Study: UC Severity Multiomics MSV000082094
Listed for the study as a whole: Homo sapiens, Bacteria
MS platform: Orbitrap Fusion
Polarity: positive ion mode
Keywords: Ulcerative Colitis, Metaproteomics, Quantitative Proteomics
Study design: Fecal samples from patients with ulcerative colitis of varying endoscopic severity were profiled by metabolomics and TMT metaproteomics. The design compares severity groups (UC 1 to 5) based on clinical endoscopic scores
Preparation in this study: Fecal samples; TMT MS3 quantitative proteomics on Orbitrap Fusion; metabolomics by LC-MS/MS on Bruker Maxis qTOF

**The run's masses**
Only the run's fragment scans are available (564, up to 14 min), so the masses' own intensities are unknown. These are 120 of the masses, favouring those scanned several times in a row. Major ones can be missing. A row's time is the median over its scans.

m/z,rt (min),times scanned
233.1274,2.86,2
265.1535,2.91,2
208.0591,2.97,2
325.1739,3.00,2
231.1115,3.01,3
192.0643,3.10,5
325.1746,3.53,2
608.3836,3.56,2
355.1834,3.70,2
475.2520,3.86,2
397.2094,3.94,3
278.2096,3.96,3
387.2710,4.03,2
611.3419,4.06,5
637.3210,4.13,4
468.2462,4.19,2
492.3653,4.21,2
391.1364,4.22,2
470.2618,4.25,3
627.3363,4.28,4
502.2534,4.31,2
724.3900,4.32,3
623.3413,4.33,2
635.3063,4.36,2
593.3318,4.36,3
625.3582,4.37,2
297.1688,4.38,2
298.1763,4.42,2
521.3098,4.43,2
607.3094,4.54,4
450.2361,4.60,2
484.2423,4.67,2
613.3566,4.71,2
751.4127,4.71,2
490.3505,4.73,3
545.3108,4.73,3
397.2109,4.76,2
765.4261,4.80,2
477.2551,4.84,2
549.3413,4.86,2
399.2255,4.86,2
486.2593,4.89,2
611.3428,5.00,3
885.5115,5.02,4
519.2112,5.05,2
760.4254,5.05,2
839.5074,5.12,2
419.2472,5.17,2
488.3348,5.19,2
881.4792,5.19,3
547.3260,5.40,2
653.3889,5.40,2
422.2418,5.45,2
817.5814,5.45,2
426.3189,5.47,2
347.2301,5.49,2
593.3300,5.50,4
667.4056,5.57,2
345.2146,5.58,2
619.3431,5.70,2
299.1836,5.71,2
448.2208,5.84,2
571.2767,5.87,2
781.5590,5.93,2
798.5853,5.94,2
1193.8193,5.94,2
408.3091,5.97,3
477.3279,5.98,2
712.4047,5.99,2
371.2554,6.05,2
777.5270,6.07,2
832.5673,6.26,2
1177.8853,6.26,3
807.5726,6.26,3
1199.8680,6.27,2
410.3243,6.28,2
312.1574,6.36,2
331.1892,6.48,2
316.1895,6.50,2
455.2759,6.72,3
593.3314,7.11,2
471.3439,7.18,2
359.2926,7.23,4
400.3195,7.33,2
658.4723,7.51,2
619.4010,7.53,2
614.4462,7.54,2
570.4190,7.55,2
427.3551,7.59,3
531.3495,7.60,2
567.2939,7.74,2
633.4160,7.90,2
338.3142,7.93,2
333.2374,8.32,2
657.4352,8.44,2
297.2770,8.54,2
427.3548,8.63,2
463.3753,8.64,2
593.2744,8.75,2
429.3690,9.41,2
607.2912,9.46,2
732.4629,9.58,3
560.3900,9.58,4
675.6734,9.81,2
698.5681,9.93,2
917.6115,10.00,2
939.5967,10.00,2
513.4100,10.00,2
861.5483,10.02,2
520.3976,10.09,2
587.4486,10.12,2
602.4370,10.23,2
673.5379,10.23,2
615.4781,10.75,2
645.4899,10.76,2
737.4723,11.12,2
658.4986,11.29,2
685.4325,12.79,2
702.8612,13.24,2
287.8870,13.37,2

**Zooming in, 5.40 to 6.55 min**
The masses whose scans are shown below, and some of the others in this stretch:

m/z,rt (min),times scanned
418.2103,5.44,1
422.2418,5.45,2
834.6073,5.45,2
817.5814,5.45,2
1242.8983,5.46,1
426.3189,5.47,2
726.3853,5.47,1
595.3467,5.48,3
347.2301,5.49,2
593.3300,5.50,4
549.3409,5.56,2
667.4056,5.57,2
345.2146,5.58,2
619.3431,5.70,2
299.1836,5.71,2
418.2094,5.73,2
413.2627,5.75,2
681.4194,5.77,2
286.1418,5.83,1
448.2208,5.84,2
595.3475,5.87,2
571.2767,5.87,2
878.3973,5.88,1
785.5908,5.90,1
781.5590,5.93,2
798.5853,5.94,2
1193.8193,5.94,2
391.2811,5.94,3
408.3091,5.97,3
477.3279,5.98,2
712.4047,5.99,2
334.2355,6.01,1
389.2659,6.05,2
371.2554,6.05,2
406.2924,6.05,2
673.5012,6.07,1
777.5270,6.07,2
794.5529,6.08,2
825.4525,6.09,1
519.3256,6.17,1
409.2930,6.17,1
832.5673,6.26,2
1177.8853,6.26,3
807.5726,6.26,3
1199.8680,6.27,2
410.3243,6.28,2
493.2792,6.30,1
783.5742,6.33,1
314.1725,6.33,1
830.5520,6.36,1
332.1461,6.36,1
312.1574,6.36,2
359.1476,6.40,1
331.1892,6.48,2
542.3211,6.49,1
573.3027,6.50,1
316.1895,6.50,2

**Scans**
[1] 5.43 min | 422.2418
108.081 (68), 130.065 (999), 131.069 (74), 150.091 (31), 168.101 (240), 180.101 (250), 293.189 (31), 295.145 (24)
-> Ion C25H32N3O3+, likely [M+H]+ of C25H31N3O3; structure open.
Assigned peaks:
108.081 = C7H10N+
130.065 = C9H8N+
168.101 = C9H14NO2+
180.101 = C10H14NO2+

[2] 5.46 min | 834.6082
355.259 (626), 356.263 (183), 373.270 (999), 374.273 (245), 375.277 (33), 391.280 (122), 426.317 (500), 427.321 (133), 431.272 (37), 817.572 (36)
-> Composition C48H84NO10+; not identified further.
Assigned peaks:
355.259 = C24H35O2+
373.270 = C24H37O3+
391.280 = C24H39O4+

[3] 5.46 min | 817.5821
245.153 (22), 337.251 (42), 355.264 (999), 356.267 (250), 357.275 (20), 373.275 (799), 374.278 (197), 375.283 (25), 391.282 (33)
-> Composition C48H81O10+; not identified further. Likely class: Steroids and steroid derivatives.
Assigned peaks:
337.251 = C24H33O+
355.264 = C24H35O2+
373.275 = C24H37O3+

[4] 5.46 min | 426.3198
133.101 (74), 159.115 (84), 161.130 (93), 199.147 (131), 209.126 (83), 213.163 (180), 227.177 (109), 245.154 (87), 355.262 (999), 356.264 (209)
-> [M+NH4]+ of C24H40O5. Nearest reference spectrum cholic acid, CC(CCC(=O)O)C1CCC2C3C(O)CC4CC(O)CCC4(C)C3CC(O)C12C; the fit is partial, so an isomer is as likely. Class: Lipids and lipid-like molecules / Steroids and steroid derivatives.
Assigned peaks:
133.101 = C10H13+
159.115 = C12H15+
199.147 = C15H19+
213.163 = C16H21+
227.177 = C17H23+
355.262 = C24H35O2+

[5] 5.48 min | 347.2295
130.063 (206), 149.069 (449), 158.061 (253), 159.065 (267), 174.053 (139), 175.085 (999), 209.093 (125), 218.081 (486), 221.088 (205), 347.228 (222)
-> Ion C20H31N2O3+, likely [M+H]+ of C20H30N2O3; structure open.
Assigned peaks:
130.063 = C9H8N+
174.053 = C10H8NO2+ (loss of C10H23NO)
175.085 = C10H11N2O+ (loss of C10H20O2)
218.081 = C12H12NO3+ (loss of C8H19N)
347.228 = precursor

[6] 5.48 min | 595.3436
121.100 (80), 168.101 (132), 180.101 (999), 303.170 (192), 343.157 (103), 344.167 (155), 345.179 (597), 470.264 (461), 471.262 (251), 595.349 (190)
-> Ion formula probably C33H47N4O6+.
Assigned peaks:
121.100 = C9H13+
168.101 = C9H14NO2+
180.101 = C10H14NO2+
303.170 = C17H23N2O3+
345.179 = C19H25N2O4+
471.262 = C30H35N2O3+
595.349 = precursor

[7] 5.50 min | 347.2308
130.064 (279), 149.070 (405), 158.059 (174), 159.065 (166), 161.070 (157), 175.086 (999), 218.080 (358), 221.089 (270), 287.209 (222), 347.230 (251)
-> Ion C20H31N2O3+, likely [M+H]+ of C20H30N2O3; structure open.
Assigned peaks:
130.064 = C9H8N+
149.070 = C8H9N2O+ (loss of C12H22O2)
158.059 = C10H8NO+ (loss of C10H23NO2)
161.070 = C9H9N2O+ (loss of C11H22O2)
175.086 = C10H11N2O+ (loss of C10H20O2)
218.080 = C12H12NO3+ (loss of C8H19N)
221.089 = C11H13N2O3+ (loss of C9H18)
287.209 = C18H27N2O+ (loss of C2H4O2)
347.230 = precursor

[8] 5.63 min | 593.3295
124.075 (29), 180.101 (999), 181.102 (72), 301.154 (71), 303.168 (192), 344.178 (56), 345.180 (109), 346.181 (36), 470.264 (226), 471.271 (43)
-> [M+H]+ of C33H44N4O6; best candidate, uncertain: Urobilinogen, CCC1=C(C)C(Cc2[nH]c(Cc3[nH]c(CC4NC(=O)C(C)=C4CC)c(C)c3CCC(=O)O)c(CCC(=O)O)c2C)NC1=O. Likely class: Tetrapyrroles and derivatives.
Assigned peaks:
180.101 = C10H14NO2+
301.154 = C17H21N2O3+
303.168 = C17H23N2O3+
344.178 = C15H26N3O6+
345.180 = C19H25N2O4+
Ranked candidates for C33H44N4O6 [M+H]+:
Urobilinogen, CCC1=C(C)C(Cc2[nH]c(Cc3[nH]c(CC4NC(=O)C(C)=C4CC)c(C)c3CCC(=O)O)c(CCC(=O)O)c2C)NC1=O: 0.61
CCC1=C(C)C(Cc2[nH]c(Cc3[nH]c(CC4NC(=O)C(CC)=C4C)c(C)c3CCC(=O)O)c(CCC(=O)O)c2C)NC1=O: 0.06
not listed: 0.33

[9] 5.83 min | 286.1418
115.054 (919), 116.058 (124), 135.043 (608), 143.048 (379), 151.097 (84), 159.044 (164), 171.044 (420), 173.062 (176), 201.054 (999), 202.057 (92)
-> Piperine, C17H19NO3, [M+H]+, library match (level 2). SMILES O=C(C=CC=Cc1ccc2c(c1)OCO2)N1CCCCC1. Class: Alkaloids and derivatives.
Assigned peaks:
115.054 = C9H7+ (loss of C8H13NO3)
135.043 = C8H7O2+ (loss of C9H13NO)
143.048 = C10H7O+ (loss of C7H13NO2)
159.044 = C10H7O2+ (loss of C7H13NO)
171.044 = C11H7O2+ (loss of C6H13NO)
201.054 = C12H9O3+ from *C(=O)C=CC=Cc1ccc2c(c1)OCO2

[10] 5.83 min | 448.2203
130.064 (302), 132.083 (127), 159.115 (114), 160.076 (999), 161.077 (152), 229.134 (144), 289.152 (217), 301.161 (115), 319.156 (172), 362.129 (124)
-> Low-mass fragments fit 130.064 C9H8N+. Commonly read as 130.064 (indole methylene), though other structures fit.

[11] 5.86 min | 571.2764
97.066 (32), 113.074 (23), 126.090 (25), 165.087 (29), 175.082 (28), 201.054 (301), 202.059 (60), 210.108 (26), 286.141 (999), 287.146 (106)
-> Elutes with scan 9, and the two masses fit one molecule, C17H19NO3, as [M+H]+ there and [2M+H]+ here. That would make the ion C34H39N2O6+.
Assigned peaks:
201.054 = C12H9O3+
286.141 = C17H20NO3+

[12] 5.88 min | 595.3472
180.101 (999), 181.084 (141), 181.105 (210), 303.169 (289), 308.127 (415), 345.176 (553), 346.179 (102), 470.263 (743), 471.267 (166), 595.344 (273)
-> Ion formula probably C33H47N4O6+.
Assigned peaks:
180.101 = C10H14NO2+
303.169 = C17H23N2O3+
308.127 = C19H18NO3+
345.176 = C14H25N4O6+
595.344 = precursor

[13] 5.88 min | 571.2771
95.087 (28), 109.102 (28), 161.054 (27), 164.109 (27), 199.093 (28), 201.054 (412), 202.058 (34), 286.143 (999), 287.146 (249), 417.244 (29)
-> Appears at about the same time as scan 9, and the two masses fit one molecule, C17H19NO3, as [M+H]+ there and [2M+H]+ here. That would make the ion C34H39N2O6+.
Assigned peaks:
201.054 = C12H9O3+
286.143 = C17H20NO3+

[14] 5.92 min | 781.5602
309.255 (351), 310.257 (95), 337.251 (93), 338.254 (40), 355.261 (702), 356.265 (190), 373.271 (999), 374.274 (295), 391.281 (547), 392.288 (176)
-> Composition C48H77O8+; not identified further. Likely class: Steroids and steroid derivatives.
Assigned peaks:
309.255 = C23H33+
337.251 = C24H33O+
355.261 = C24H35O2+
373.271 = C24H37O3+
391.281 = C24H39O4+

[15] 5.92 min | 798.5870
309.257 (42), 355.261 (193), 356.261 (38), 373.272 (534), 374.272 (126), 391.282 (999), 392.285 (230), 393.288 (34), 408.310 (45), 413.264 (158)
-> Ion formula probably C48H80NO8+. Another ion of the same compound would help confirm this.
Assigned peaks:
309.257 = C23H33+
355.261 = C24H35O2+
373.272 = C24H37O3+
391.282 = C24H39O4+
408.310 = C24H42NO4+
413.264 = C26H37O4+

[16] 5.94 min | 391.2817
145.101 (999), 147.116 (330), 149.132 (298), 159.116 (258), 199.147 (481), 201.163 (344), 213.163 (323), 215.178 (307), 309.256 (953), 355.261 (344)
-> 12-Ketolithocholic acid, C24H38O4, [M+H]+, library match (level 2). SMILES CC(CCC(=O)O)C1CCC2C3CCC4CC(O)CCC4(C)C3CC(=O)C12C. Compound class: Lipids and lipid-like molecules / Steroids and steroid derivatives.
Assigned peaks:
145.101 = C11H13+
147.116 = C11H15+
149.132 = C11H17+
159.116 = C12H15+
199.147 = C15H19+ (loss of C9H20O4)
201.163 = C15H21+ (loss of C9H18O4)
213.163 = C16H21+ (loss of C8H18O4)
215.178 = C16H23+ (loss of C8H16O4)
309.256 = C23H33+
355.261 = C24H35O2+ (loss of 2 H2O)

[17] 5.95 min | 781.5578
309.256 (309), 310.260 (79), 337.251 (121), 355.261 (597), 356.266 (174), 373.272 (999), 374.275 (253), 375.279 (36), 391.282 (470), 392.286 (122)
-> Comes out with scan 16, and the two masses fit one molecule, C24H38O4, as [M+H]+ there and [2M+H]+ here. That would make the ion C48H77O8+.
Assigned peaks:
309.256 = C23H33+
337.251 = C24H33O+
355.261 = C24H35O2+
373.272 = C24H37O3+
391.282 = C24H39O4+

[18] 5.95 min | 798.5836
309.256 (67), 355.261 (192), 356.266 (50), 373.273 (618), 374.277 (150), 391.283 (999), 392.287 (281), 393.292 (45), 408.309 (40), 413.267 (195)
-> Comes out with scan 16, and the two masses fit one molecule, C24H38O4, as [M+H]+ there and [2M+NH4]+ here. So this ion is probably C48H80NO8+.
Assigned peaks:
309.256 = C23H33+
355.261 = C24H35O2+
373.273 = C24H37O3+
391.283 = C24H39O4+
413.267 = C26H37O4+

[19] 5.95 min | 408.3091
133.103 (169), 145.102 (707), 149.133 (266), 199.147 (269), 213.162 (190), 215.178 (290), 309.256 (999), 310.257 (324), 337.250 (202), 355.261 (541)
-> Appears at about the same time as scan 16, and the two masses fit one molecule, C24H38O4, as [M+H]+ there and [M+NH4]+ here. [M+NH4]+ of C24H38O4. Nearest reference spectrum 12-Ketolithocholic acid, CC(CCC(=O)O)C1CCC2C3CCC4CC(O)CCC4(C)C3CC(=O)C12C; the fit is partial, so an isomer is as likely. (Lipids and lipid-like molecules / Steroids and steroid derivatives).
Assigned peaks:
145.102 = C11H13+
149.133 = C11H17+
199.147 = C15H19+
213.162 = C16H21+
215.178 = C16H23+ (loss of C8H19NO4)
309.256 = C23H33+
337.250 = C24H33O+
355.261 = C24H35O2+ (loss of 2 H2O + NH3)

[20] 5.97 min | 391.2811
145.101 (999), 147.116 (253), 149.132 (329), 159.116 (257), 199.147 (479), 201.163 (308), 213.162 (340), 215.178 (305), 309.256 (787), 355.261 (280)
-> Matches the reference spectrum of 12-Ketolithocholic acid. Formula C24H38O4, ion [M+H]+, structure O=C1CC2C(CCC3CC(O)CCC32C)C2CCC(C(C)CCC(=O)O)C12C. Compound class: Steroids and steroid derivatives.
Assigned peaks:
145.101 = C11H13+
147.116 = C11H15+
149.132 = C11H17+
159.116 = C12H15+
199.147 = C15H19+ (loss of C9H20O4)
201.163 = C15H21+ (loss of C9H18O4)
213.162 = C16H21+ (loss of C8H18O4)
215.178 = C16H23+ (loss of C8H16O4)
309.256 = C23H33+
355.261 = C24H35O2+ (loss of 2 H2O)

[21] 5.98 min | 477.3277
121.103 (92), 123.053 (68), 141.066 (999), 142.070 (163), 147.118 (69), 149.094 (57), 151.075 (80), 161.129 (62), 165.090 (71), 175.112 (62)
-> Low-mass fragments fit 147.118 C11H15+.

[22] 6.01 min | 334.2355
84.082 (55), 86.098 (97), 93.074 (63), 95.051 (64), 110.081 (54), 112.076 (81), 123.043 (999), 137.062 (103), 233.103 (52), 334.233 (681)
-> Tentative formulas, best first: C20H32NO3+ 0.84. The first would be C20H31NO3 as [M+H]+. If C20H32NO3+: assigned product ions: 123.043 C7H7O2+, 112.076 C6H10NO+.

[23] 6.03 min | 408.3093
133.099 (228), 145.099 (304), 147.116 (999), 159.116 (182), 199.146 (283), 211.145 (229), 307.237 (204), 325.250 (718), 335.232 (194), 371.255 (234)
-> Comes out with scan 16, and the two masses fit one molecule, C24H38O4, as [M+H]+ there and [M+NH4]+ here. So this ion is probably C24H42NO4+.

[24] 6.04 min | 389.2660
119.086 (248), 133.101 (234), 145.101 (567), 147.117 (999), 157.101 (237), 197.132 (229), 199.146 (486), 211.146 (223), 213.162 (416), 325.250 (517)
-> Composition C24H37O4+; not identified further. Likely class: Steroids and steroid derivatives.
Assigned peaks:
119.086 = C9H11+
133.101 = C10H13+
145.101 = C11H13+
147.117 = C11H15+
157.101 = C12H13+
197.132 = C15H17+ (loss of C9H20O4)
199.146 = C15H19+ (loss of C9H18O4)
211.146 = C16H19+ (loss of C8H18O4)
213.162 = C16H21+ (loss of C8H16O4)
325.250 = C23H33O+ (loss of CH2O2 + H2O)

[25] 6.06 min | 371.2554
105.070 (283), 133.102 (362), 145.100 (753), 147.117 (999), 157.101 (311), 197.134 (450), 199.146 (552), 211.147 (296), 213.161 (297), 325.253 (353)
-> Composition C24H35O3+; not identified further. Likely class: Steroids and steroid derivatives.
Assigned peaks:
105.070 = C8H9+
133.102 = C10H13+
145.100 = C11H13+
147.117 = C11H15+
157.101 = C12H13+
199.146 = C15H19+ (loss of C9H16O3)
211.147 = C16H19+ (loss of C8H16O3)
213.161 = C16H21+ (loss of C8H14O3)
325.253 = C23H33O+ (loss of CH2O2)

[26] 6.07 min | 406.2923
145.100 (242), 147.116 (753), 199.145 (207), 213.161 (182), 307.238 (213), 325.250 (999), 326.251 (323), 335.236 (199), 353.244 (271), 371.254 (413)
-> Ion C24H40NO4+, likely [M+NH4]+ of C24H36O4; structure open. Likely class: Steroids and steroid derivatives.
Assigned peaks:
145.100 = C11H13+
147.116 = C11H15+
213.161 = C16H21+ (loss of C8H19NO4)
325.250 = C23H33O+
335.236 = C24H31O+
353.244 = C24H33O2+ (loss of 2 H2O + NH3)
371.254 = C24H35O3+ (loss of H2O + NH3)
Ranked candidates for C24H36O4 [M+NH4]+:
3,12-Diketocholanic acid, CC(CCC(=O)O)C1CCC2C3CCC4CC(=O)CCC4(C)C3CC(=O)C12C: 0.45
3,7-Diketocholanic acid, CC(CCC(=O)O)C1CCC2C3C(=O)CC4CC(=O)CCC4(C)C3CCC12C: 0.07
not listed: 0.48

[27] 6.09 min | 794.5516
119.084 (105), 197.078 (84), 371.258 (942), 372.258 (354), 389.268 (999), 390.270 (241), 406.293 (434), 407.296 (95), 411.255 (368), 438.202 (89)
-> Appears at about the same time as scan 26, and together they fit one molecule, C24H36O4, as [M+NH4]+ there and [2M+NH4]+ here. So this ion is probably C48H76NO8+.
Assigned peaks:
119.084 = C9H11+
371.258 = C24H35O3+
389.268 = C24H37O4+
406.293 = C24H40NO4+

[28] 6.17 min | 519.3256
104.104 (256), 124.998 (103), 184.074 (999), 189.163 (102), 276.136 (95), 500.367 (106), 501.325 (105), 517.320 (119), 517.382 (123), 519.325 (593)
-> Not annotated.

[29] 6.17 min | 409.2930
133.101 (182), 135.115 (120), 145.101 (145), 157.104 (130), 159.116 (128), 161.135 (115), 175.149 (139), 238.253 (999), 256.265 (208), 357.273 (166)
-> Ion C24H41O5+, likely [M+H]+ of C24H40O5; structure open. Much of the strong signal is not assigned to this ion.

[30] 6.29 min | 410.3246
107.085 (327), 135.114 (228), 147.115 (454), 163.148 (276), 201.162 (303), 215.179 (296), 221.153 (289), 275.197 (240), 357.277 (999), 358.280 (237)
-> Composition C24H44NO4+; not identified further. Likely class: Steroids and steroid derivatives.
Assigned peaks:
107.085 = C8H11+
163.148 = C12H19+
201.162 = C15H21+
215.179 = C16H23+
221.153 = C14H21O2+ (loss of C10H23NO2)
357.277 = C24H37O2+ (loss of 2 H2O + NH3)
Ranked candidates for C24H40O4 [M+NH4]+:
Hyodeoxycholic acid, CC(CCC(=O)O)C1CCC2C3CC(O)C4CC(O)CCC4(C)C3CCC12C: 0.28
not listed: 0.72

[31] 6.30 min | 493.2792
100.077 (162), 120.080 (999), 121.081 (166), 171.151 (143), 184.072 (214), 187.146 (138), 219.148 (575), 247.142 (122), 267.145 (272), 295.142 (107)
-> Low-mass fragments fit 120.080 C8H10N+. Commonly read as 120.080 (phenylalanine immonium), though other structures fit.

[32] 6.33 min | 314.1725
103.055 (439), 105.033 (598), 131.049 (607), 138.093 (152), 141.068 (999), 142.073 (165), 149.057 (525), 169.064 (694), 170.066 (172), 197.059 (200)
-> Composition C19H24NO3+; not identified further. Likely class: Benzodioxoles. A better scan would help confirm this.
Assigned peaks:
105.033 = C7H5O+
131.049 = C9H7O+ (loss of C10H17NO2)
141.068 = C11H9+ (loss of C8H15NO3)
169.064 = C12H9O+ (loss of C7H15NO2)
197.059 = C13H9O2+ (loss of C6H15NO)

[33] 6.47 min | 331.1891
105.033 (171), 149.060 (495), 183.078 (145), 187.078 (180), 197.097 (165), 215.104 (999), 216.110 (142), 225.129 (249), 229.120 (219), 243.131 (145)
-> Composition C20H27O4+; not identified further. A better scan would help confirm this. Much of the strong signal is not assigned to this ion.

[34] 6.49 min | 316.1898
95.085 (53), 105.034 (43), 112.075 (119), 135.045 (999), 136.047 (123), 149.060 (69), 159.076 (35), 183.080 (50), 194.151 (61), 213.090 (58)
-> Ion formula probably C19H26NO3+. A better scan would help confirm this.

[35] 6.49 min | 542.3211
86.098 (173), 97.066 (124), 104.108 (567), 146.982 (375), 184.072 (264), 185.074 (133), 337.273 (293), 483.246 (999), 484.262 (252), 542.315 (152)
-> Probably LPC 20:5, C28H48NO7P, as [M+H]+.
Assigned peaks:
104.108 = C5H14NO+
184.072 = C5H15NO4P+
337.273 = C21H37O3+
483.246 = C25H40O7P+ (loss of C3H9N)

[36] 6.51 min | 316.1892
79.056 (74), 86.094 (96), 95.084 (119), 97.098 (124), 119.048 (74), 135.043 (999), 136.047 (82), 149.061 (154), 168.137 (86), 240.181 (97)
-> Ion formula probably C19H26NO3+.
Assigned peaks:
95.084 = C7H11+
119.048 = C8H7O+ (loss of C11H19NO2)
135.043 = C8H7O2+ (loss of C11H19NO)
168.137 = C10H18NO+ (loss of C9H8O2)

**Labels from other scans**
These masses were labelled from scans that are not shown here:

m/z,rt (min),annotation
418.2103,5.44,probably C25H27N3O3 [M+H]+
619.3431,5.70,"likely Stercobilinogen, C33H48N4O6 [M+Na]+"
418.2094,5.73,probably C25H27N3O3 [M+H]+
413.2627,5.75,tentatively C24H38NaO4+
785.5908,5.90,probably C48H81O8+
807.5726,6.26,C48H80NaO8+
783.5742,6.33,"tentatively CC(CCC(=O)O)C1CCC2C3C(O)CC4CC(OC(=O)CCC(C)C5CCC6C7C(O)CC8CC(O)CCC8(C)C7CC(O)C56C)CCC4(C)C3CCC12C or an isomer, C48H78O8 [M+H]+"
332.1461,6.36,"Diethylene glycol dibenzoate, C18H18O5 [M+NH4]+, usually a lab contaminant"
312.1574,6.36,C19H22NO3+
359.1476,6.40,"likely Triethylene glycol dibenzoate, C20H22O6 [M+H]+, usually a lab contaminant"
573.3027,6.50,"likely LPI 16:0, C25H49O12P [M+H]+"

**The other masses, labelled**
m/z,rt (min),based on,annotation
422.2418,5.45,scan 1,probably C25H31N3O3 [M+H]+
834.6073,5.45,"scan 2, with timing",probably [2M+NH4]+ of the molecule that gives 426.3189 (tentatively cholic acid or an isomer)
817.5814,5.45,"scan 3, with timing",probably [2M+H]+ of the molecule that gives 426.3189 (tentatively cholic acid or an isomer)
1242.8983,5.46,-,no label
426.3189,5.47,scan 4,"tentatively cholic acid or an isomer, C24H40O5 [M+NH4]+"
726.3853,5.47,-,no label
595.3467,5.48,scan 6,tentatively C33H47N4O6+
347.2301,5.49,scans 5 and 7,probably C20H30N2O3 [M+H]+
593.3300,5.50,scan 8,"tentatively Urobilinogen, C33H44N4O6 [M+H]+"
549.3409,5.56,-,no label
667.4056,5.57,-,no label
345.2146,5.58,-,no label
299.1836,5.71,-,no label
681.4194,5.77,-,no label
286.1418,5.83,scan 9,"putatively Piperine, C17H19NO3 [M+H]+"
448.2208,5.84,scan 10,no label
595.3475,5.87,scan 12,tentatively C33H47N4O6+
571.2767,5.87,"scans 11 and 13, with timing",probably [2M+H]+ of the molecule that gives 286.1418 (putatively Piperine)
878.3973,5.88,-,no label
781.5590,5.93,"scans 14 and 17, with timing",probably [2M+H]+ of the molecule that gives 391.2811 (putatively 12-Ketolithocholic acid)
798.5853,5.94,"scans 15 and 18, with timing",probably [2M+NH4]+ of the molecule that gives 391.2811 (putatively 12-Ketolithocholic acid)
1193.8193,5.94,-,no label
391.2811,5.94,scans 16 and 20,"putatively 12-Ketolithocholic acid, C24H38O4 [M+H]+"
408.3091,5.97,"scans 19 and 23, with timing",probably [M+NH4]+ of the molecule that gives 391.2811 (putatively 12-Ketolithocholic acid)
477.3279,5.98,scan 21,no label
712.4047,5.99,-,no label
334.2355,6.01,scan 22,no label
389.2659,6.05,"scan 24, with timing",probably [M+H]+ of the molecule that gives 406.2924 (C24H36O4)
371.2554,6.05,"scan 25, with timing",probably [M+H-H2O]+ of the molecule that gives 406.2924 (C24H36O4)
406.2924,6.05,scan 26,probably C24H36O4 [M+NH4]+
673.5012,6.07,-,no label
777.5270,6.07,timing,probably [2M+H]+ of the molecule that gives 406.2924 (C24H36O4)
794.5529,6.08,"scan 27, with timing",probably [2M+NH4]+ of the molecule that gives 406.2924 (C24H36O4)
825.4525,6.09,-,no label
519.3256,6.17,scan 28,no label
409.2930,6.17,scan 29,probably C24H40O5 [M+H]+ (the spectrum may be mixed)
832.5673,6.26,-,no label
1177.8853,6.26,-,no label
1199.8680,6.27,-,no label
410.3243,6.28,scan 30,C24H44NO4+
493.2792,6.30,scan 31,no label
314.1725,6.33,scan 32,probably C19H24NO3+
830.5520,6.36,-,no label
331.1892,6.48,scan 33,probably C20H27O4+ (the spectrum may be mixed)
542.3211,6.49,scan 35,"likely LPC 20:5, C28H48NO7P [M+H]+"
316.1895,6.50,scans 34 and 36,tentatively C19H26NO3+

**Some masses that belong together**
- At 5.47 min, 3 masses probably come from one molecule, tentatively cholic acid or an isomer (C24H40O5): 426.3189 [M+NH4]+, 817.5814 [2M+H]+ and 834.6073 [2M+NH4]+.
- At 5.83 min, 2 masses probably come from one molecule, putatively Piperine (C17H19NO3): 286.1418 [M+H]+ and 571.2767 [2M+H]+.
- At 5.94 min, 4 masses probably come from one molecule, putatively 12-Ketolithocholic acid (C24H38O4): 391.2811 [M+H]+, 408.3091 [M+NH4]+, 781.5590 [2M+H]+ and 798.5853 [2M+NH4]+.
- At 6.05 min, 5 masses probably come from one molecule, C24H36O4: 406.2924 [M+NH4]+, 389.2659 [M+H]+, 371.2554 [M+H-H2O]+, 777.5270 [2M+H]+ and 794.5529 [2M+NH4]+.